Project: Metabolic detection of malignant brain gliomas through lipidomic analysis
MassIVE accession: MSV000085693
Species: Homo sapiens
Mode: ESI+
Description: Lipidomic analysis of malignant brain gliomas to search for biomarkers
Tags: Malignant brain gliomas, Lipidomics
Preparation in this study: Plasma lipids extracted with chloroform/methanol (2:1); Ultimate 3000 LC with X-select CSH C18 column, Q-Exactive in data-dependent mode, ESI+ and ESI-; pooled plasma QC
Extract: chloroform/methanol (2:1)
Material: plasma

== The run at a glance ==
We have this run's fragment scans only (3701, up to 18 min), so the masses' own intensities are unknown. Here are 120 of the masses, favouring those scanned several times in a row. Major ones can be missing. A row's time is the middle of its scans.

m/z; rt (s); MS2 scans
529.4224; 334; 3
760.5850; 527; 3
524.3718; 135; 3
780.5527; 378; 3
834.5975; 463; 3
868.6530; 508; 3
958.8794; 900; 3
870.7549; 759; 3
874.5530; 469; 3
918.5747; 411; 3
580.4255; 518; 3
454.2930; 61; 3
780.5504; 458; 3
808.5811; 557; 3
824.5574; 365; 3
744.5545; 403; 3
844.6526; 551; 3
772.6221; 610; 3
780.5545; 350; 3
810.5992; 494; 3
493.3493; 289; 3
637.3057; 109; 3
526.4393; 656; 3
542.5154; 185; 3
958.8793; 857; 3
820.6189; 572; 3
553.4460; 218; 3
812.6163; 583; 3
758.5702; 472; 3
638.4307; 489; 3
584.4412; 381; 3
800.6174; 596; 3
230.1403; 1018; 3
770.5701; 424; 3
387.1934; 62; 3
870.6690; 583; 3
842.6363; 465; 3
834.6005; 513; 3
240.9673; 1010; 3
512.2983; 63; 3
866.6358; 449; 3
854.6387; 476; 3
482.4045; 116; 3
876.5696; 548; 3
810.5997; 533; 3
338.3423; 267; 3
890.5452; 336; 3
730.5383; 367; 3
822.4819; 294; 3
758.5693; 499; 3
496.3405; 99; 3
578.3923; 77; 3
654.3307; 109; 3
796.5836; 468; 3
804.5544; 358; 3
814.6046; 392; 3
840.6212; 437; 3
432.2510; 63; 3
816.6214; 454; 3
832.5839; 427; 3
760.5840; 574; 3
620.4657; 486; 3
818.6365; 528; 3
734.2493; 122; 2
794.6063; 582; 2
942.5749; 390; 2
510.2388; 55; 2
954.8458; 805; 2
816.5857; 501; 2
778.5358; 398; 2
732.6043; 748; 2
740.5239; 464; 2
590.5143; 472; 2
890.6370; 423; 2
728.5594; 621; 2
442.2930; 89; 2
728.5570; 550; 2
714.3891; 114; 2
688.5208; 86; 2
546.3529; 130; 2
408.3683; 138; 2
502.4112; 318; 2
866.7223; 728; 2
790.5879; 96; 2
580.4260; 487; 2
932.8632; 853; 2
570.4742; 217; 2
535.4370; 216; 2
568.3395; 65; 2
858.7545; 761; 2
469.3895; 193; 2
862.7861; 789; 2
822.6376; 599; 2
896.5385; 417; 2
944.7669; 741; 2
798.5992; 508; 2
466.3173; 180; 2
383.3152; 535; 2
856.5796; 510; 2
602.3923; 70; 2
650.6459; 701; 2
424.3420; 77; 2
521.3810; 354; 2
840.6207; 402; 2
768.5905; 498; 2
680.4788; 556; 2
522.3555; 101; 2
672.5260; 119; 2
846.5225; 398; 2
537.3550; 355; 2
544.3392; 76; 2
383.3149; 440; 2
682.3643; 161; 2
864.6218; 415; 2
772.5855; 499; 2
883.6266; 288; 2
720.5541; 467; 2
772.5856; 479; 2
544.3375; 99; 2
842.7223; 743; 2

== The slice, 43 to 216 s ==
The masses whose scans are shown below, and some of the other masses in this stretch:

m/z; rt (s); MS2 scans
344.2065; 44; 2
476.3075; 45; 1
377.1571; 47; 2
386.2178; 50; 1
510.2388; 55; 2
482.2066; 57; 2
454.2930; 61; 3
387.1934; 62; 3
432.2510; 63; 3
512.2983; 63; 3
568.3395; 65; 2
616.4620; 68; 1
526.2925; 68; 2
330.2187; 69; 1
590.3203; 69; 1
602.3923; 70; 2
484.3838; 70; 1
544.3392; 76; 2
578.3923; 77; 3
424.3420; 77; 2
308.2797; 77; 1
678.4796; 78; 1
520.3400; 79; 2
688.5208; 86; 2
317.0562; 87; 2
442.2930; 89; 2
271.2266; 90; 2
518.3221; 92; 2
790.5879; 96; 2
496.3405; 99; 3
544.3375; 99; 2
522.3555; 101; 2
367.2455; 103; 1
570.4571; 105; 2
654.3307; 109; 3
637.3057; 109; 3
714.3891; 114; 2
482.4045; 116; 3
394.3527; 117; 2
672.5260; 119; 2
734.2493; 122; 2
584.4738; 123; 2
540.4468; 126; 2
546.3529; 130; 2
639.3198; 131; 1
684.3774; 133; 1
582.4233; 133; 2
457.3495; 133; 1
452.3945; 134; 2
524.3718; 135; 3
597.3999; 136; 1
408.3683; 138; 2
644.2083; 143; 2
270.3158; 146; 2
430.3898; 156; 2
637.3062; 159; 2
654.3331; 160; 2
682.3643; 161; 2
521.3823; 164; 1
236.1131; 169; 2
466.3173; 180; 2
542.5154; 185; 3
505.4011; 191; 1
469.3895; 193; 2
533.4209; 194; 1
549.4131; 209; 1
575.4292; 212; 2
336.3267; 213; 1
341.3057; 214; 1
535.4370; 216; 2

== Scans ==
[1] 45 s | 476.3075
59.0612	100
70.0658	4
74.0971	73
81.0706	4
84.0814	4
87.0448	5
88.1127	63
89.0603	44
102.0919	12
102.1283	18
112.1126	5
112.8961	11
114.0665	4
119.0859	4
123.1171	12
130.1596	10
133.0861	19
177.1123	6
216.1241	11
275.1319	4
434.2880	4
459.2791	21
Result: Tentative composition C20H46NO11+.

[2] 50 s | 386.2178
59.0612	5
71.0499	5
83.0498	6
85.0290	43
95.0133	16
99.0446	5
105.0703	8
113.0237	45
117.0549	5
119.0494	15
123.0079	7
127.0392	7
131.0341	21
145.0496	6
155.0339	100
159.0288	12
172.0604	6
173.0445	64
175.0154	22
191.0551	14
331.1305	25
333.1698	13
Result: Likely formula C19H28O7 ([M+NH4]+, ion C19H32NO7+). Likely class: Organooxygen compounds.
Possible structures for C19H28O7 [M+NH4]+ (probability):
  0.19 COC(=O)C1OC(Oc2c(C(C)C)cccc2C(C)C)C(O)C(O)C1O (in silico)
  0.81 something else

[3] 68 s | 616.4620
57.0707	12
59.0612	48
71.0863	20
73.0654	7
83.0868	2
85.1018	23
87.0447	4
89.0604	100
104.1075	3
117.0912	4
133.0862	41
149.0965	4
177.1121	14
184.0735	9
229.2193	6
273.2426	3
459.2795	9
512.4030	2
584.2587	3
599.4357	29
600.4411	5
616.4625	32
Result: Likely formula C30H62O11 ([M+NH4]+, ion C30H66NO11+). Likely class: Organooxygen compounds.
Possible structures for C30H62O11 [M+NH4]+ (probability):
  0.46 CCCCCCCCCCOCCOCCOCCOCCOCCOCCOCCOCCOCCOCCO
  0.54 something else

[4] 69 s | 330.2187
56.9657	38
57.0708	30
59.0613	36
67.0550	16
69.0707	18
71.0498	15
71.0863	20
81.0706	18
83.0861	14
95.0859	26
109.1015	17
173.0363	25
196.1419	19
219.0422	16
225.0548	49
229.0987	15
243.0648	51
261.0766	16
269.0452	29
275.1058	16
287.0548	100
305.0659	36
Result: By mass alone: 95.0859 C7H11+, 71.0863 C5H11+, 69.0707 C5H9+, 59.0613 C2H7N2+, 57.0708 C4H9+.

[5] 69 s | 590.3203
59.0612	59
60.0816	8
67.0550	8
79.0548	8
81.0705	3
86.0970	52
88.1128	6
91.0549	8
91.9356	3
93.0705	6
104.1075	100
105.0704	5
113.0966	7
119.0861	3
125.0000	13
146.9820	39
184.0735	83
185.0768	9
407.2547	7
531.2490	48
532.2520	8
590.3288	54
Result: Neutral losses: C3H9N to 531.2490. By mass alone: 104.1075 C5H14NO+, 86.0970 C5H12N+, 79.0548 C6H7+, 60.0816 C3H10N+, 59.0612 C2H7N2+. Often a marker: 104.1075 (choline); isomers are possible.

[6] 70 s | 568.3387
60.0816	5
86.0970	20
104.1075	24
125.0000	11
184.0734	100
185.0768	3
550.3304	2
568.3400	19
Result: [M+H]+ of LPC 22:6, C30H50NO7P (rule-based lipid annotation).

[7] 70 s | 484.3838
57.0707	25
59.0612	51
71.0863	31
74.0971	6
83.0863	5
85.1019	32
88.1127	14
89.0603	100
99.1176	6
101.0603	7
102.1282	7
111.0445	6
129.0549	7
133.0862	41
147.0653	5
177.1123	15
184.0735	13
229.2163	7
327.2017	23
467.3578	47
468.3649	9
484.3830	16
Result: Tentatively CCCCCCCCCCOCCOCCOCCOCCOCCOCCOCCO or a related isomer (C24H50O8, [M+NH4]+). Likely class: Organooxygen compounds.

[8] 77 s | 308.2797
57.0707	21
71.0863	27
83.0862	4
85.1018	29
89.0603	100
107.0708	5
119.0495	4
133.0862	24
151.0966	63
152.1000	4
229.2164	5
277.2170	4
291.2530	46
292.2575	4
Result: Likely formula C16H34O4 ([M+NH4]+, ion C16H38NO4+). Likely class: Organooxygen compounds.
Possible structures for C16H34O4 [M+NH4]+ (probability):
  0.49 2-[2-(2-decoxyethoxy)ethoxy]ethanol, CCCCCCCCCCOCCOCCOCCO
  0.14 2-[2-[2-(8-methylnonoxy)ethoxy]ethoxy]ethanol, CC(C)CCCCCCCOCCOCCOCCO
  0.06 2-[2-[2-(3-methylnonoxy)ethoxy]ethoxy]ethanol, CCCCCCC(C)CCOCCOCCOCCO
  0.04 2-[2-[2-(7-methylnonoxy)ethoxy]ethoxy]ethanol, CCC(C)CCCCCCOCCOCCOCCO
  0.27 something else

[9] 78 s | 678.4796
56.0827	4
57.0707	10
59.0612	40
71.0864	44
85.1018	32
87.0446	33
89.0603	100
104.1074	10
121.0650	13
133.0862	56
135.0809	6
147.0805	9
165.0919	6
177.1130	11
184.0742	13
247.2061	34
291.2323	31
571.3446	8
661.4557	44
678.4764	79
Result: Ion formula C35H68NO11+; adduct and structure open. Likely class: Phenol ethers.

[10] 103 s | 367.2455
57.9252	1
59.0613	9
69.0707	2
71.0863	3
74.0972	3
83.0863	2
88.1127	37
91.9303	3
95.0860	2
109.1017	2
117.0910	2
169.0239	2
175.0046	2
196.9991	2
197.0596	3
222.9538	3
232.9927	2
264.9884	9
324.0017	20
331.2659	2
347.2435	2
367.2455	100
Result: Tentative composition C19H36NaO5+. This ion alone may not settle the call.

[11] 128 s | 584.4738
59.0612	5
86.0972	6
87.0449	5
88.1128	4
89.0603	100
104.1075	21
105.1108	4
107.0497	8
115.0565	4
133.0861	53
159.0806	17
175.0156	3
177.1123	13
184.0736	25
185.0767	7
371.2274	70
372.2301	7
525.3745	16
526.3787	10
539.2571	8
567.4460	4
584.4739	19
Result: Ion formula C30H66NO9+; adduct and structure open.

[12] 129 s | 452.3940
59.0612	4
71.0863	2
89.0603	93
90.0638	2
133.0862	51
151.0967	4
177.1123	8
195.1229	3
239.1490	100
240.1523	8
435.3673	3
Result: [M+NH4]+ of C24H50O6; probably CCCCCCCCCCCCCCOCCOCCOCCOCCOCCO or a near isomer.

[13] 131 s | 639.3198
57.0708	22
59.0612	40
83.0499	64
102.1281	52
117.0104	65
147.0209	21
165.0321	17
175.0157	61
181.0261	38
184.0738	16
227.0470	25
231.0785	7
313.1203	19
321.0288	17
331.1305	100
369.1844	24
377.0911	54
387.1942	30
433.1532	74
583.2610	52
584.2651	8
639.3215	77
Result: Neutral losses: C4H8 to 583.2610. By mass alone: 102.1281 C6H16N+, 83.0499 C5H7O+, 59.0612 C2H7N2+, 57.0708 C4H9+.

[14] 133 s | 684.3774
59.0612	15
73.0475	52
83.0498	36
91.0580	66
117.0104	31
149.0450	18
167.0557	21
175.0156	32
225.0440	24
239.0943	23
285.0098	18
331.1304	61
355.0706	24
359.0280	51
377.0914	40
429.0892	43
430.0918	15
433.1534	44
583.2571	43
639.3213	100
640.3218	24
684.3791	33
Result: Neutral losses: C2H7N to 639.3213. By mass alone: 83.0498 C5H7O+, 59.0612 C2H7N2+.

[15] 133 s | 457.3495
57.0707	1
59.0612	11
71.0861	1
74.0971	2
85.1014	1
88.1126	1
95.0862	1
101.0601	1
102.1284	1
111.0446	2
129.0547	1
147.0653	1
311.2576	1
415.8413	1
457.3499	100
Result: Elutes with scan 12, and together they fit one molecule, C24H50O6, as [M+NH4]+ there and [M+Na]+ here. So this ion is probably C24H50NaO6+.

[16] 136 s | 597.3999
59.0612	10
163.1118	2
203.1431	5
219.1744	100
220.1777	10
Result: Tentatively Cn1c(=O)n(Cc2cc(C(C)(C)C)c(O)c(C(C)(C)C)c2)c(=O)n(Cc2cc(C(C)(C)C)c(O)c(C(C)(C)C)c2)c1=O (C34H49N3O5, [M+NH4]+). This ion alone may not settle the call.

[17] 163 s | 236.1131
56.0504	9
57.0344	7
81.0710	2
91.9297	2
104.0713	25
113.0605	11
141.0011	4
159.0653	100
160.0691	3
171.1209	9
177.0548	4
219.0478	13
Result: Ion formula C9H18NO6+; adduct and structure open.

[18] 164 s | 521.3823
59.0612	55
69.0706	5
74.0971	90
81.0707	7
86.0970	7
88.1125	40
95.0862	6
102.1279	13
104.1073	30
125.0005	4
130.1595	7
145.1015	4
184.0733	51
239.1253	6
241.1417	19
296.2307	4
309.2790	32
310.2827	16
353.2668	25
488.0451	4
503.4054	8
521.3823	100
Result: By mass alone: 104.1073 C5H14NO+, 102.1279 C6H16N+, 88.1125 C5H14N+, 74.0971 C4H12N+, 59.0612 C2H7N2+. Often a marker: 104.1073 (choline); isomers are possible.

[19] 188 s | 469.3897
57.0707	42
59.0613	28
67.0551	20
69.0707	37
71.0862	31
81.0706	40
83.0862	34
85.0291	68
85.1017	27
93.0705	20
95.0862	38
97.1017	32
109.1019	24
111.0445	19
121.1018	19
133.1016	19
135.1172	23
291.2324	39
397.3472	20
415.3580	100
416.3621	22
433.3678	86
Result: Ion C28H53O5+; neutral C28H52O5, RDBE 3; structure open.

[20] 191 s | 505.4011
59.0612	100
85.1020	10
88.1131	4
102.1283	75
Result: Tentative formulas, best first: C30H53N2O4+ 0.75. If right, neutral C30H52N2O4, [M+H]+. By mass alone: 102.1283 C6H16N+, 85.1020 C6H13+, 59.0612 C2H7N2+.

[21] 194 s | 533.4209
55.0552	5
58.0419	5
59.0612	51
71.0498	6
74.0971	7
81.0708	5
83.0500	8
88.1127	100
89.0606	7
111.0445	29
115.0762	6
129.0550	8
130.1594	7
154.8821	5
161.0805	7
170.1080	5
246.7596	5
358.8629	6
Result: By mass alone: 130.1594 C8H20N+, 88.1127 C5H14N+, 83.0500 C5H7O+, 74.0971 C4H12N+, 59.0612 C2H7N2+.

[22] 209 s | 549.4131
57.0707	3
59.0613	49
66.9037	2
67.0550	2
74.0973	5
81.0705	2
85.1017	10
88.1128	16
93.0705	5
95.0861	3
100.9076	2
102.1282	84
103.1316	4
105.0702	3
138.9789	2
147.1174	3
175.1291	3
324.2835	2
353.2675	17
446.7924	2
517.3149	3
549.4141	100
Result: By mass alone: 102.1282 C6H16N+, 93.0705 C7H9+, 88.1128 C5H14N+, 85.1017 C6H13+, 59.0613 C2H7N2+.

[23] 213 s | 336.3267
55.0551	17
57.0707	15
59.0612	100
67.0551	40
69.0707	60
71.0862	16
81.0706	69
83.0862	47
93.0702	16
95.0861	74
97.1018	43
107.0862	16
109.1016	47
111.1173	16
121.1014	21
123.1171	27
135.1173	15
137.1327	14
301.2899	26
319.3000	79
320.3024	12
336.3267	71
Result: Ion formula C22H42NO+; adduct and structure open. This scan alone may not settle the call.

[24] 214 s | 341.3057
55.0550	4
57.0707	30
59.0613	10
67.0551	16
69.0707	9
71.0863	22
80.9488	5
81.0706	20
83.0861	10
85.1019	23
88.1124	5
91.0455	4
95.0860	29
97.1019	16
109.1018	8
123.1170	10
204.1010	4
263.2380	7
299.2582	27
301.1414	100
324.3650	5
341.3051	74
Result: Ion formula C21H41O3+; adduct and structure open. Likely class: Glycerolipids. This scan alone may not settle the call.

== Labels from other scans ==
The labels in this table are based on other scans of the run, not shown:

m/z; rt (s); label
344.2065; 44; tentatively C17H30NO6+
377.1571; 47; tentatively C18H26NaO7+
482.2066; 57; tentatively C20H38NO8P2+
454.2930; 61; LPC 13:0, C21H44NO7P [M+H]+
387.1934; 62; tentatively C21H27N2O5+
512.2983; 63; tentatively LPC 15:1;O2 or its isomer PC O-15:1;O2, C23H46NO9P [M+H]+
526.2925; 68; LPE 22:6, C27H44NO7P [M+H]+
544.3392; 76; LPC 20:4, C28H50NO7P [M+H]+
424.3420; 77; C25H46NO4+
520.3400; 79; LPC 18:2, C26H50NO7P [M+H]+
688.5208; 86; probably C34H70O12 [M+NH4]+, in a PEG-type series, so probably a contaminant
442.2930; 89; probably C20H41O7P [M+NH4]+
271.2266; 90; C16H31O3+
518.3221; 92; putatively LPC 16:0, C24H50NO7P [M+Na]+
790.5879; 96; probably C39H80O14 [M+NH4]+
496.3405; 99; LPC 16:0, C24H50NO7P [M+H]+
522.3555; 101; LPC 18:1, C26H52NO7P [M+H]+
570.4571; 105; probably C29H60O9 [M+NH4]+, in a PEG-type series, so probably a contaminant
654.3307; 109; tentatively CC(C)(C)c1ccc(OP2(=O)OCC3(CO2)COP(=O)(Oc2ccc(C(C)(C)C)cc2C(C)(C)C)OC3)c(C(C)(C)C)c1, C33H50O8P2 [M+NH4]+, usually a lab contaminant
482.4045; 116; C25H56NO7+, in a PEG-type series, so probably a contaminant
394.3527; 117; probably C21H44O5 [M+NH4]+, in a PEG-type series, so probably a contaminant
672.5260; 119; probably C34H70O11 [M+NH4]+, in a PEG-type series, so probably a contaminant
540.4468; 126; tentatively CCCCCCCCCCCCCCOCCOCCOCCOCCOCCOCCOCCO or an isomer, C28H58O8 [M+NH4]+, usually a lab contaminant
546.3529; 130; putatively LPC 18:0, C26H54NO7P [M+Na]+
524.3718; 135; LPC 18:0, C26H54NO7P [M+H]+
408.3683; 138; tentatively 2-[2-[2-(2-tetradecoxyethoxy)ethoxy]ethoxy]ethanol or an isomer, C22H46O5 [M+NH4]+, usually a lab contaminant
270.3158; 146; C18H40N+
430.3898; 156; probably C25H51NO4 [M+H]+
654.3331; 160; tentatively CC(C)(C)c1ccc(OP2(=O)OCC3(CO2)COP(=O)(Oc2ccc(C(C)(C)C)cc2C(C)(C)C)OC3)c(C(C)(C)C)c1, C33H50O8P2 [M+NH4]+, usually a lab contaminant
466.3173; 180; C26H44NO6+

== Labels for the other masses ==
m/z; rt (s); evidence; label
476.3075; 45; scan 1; tentatively C20H46NO11+
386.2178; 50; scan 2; probably C19H28O7 [M+NH4]+
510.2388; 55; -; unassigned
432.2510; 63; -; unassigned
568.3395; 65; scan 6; LPC 22:6, C30H50NO7P [M+H]+
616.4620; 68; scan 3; probably C30H62O11 [M+NH4]+
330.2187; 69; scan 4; unassigned
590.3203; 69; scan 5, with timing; probably [M+Na]+ of the molecule that gives 568.3395 (LPC 22:6)
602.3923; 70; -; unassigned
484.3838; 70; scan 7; tentatively CCCCCCCCCCOCCOCCOCCOCCOCCOCCOCCO or an isomer, C24H50O8 [M+NH4]+, usually a lab contaminant
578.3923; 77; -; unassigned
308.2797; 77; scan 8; probably C16H34O4 [M+NH4]+
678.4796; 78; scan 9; C35H68NO11+
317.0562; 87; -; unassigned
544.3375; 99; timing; probably [M+Na]+ of the molecule that gives 522.3555 (LPC 18:1)
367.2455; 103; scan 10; tentatively C19H36NaO5+
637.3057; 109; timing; probably [M+H]+ of the molecule that gives 654.3307 (C33H50O8P2), usually a lab contaminant
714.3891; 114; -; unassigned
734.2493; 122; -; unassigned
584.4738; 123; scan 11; C30H66NO9+, in a PEG-type series, so probably a contaminant
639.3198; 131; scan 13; unassigned
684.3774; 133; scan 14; unassigned
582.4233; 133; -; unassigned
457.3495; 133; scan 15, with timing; probably [M+Na]+ of the molecule that gives 452.3945 (likely CCCCCCCCCCCCCCOCCOCCOCCOCCOCCO or an isomer), usually a lab contaminant
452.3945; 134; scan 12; likely CCCCCCCCCCCCCCOCCOCCOCCOCCOCCO or an isomer, C24H50O6 [M+NH4]+, usually a lab contaminant
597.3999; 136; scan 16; tentatively Cn1c(=O)n(Cc2cc(C(C)(C)C)c(O)c(C(C)(C)C)c2)c(=O)n(Cc2cc(C(C)(C)C)c(O)c(C(C)(C)C)c2)c1=O, C34H49N3O5 [M+NH4]+, usually a lab contaminant
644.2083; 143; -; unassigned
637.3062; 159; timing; probably [M+H]+ of the molecule that gives 654.3331 (C33H50O8P2), usually a lab contaminant
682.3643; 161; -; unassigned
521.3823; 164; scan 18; unassigned
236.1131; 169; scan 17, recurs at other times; C9H18NO6+ (perhaps background, or a peak's tail)
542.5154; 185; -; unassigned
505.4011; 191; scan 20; unassigned
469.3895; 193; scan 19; C28H53O5+
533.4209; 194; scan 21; unassigned
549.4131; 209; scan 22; unassigned
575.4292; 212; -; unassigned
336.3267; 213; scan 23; probably C22H42NO+
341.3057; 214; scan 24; probably C21H41O3+
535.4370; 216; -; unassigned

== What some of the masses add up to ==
- At 65 s, 2 masses probably come from one molecule, LPC 22:6 (C30H50NO7P): 568.3395 [M+H]+ and 590.3203 [M+Na]+.
- At 101 s, 2 masses probably come from one molecule, LPC 18:1 (C26H52NO7P): 522.3555 [M+H]+ and 544.3375 [M+Na]+.
- At 109 s, 2 masses probably come from one molecule, tentatively CC(C)(C)c1ccc(OP2(=O)OCC3(CO2)COP(=O)(Oc2ccc(C(C)(C)C)cc2C(C)(C)C)OC3)c(C(C)(C)C)c1 (C33H50O8P2), usually a lab contaminant: 654.3307 [M+NH4]+ and 637.3057 [M+H]+.
- At 134 s, 2 masses probably come from one molecule, likely CCCCCCCCCCCCCCOCCOCCOCCOCCOCCO or an isomer (C24H50O6), usually a lab contaminant: 452.3945 [M+NH4]+ and 457.3495 [M+Na]+.
- At 160 s, 2 masses probably come from one molecule, tentatively CC(C)(C)c1ccc(OP2(=O)OCC3(CO2)COP(=O)(Oc2ccc(C(C)(C)C)cc2C(C)(C)C)OC3)c(C(C)(C)C)c1 (C33H50O8P2), usually a lab contaminant: 654.3331 [M+NH4]+ and 637.3062 [M+H]+.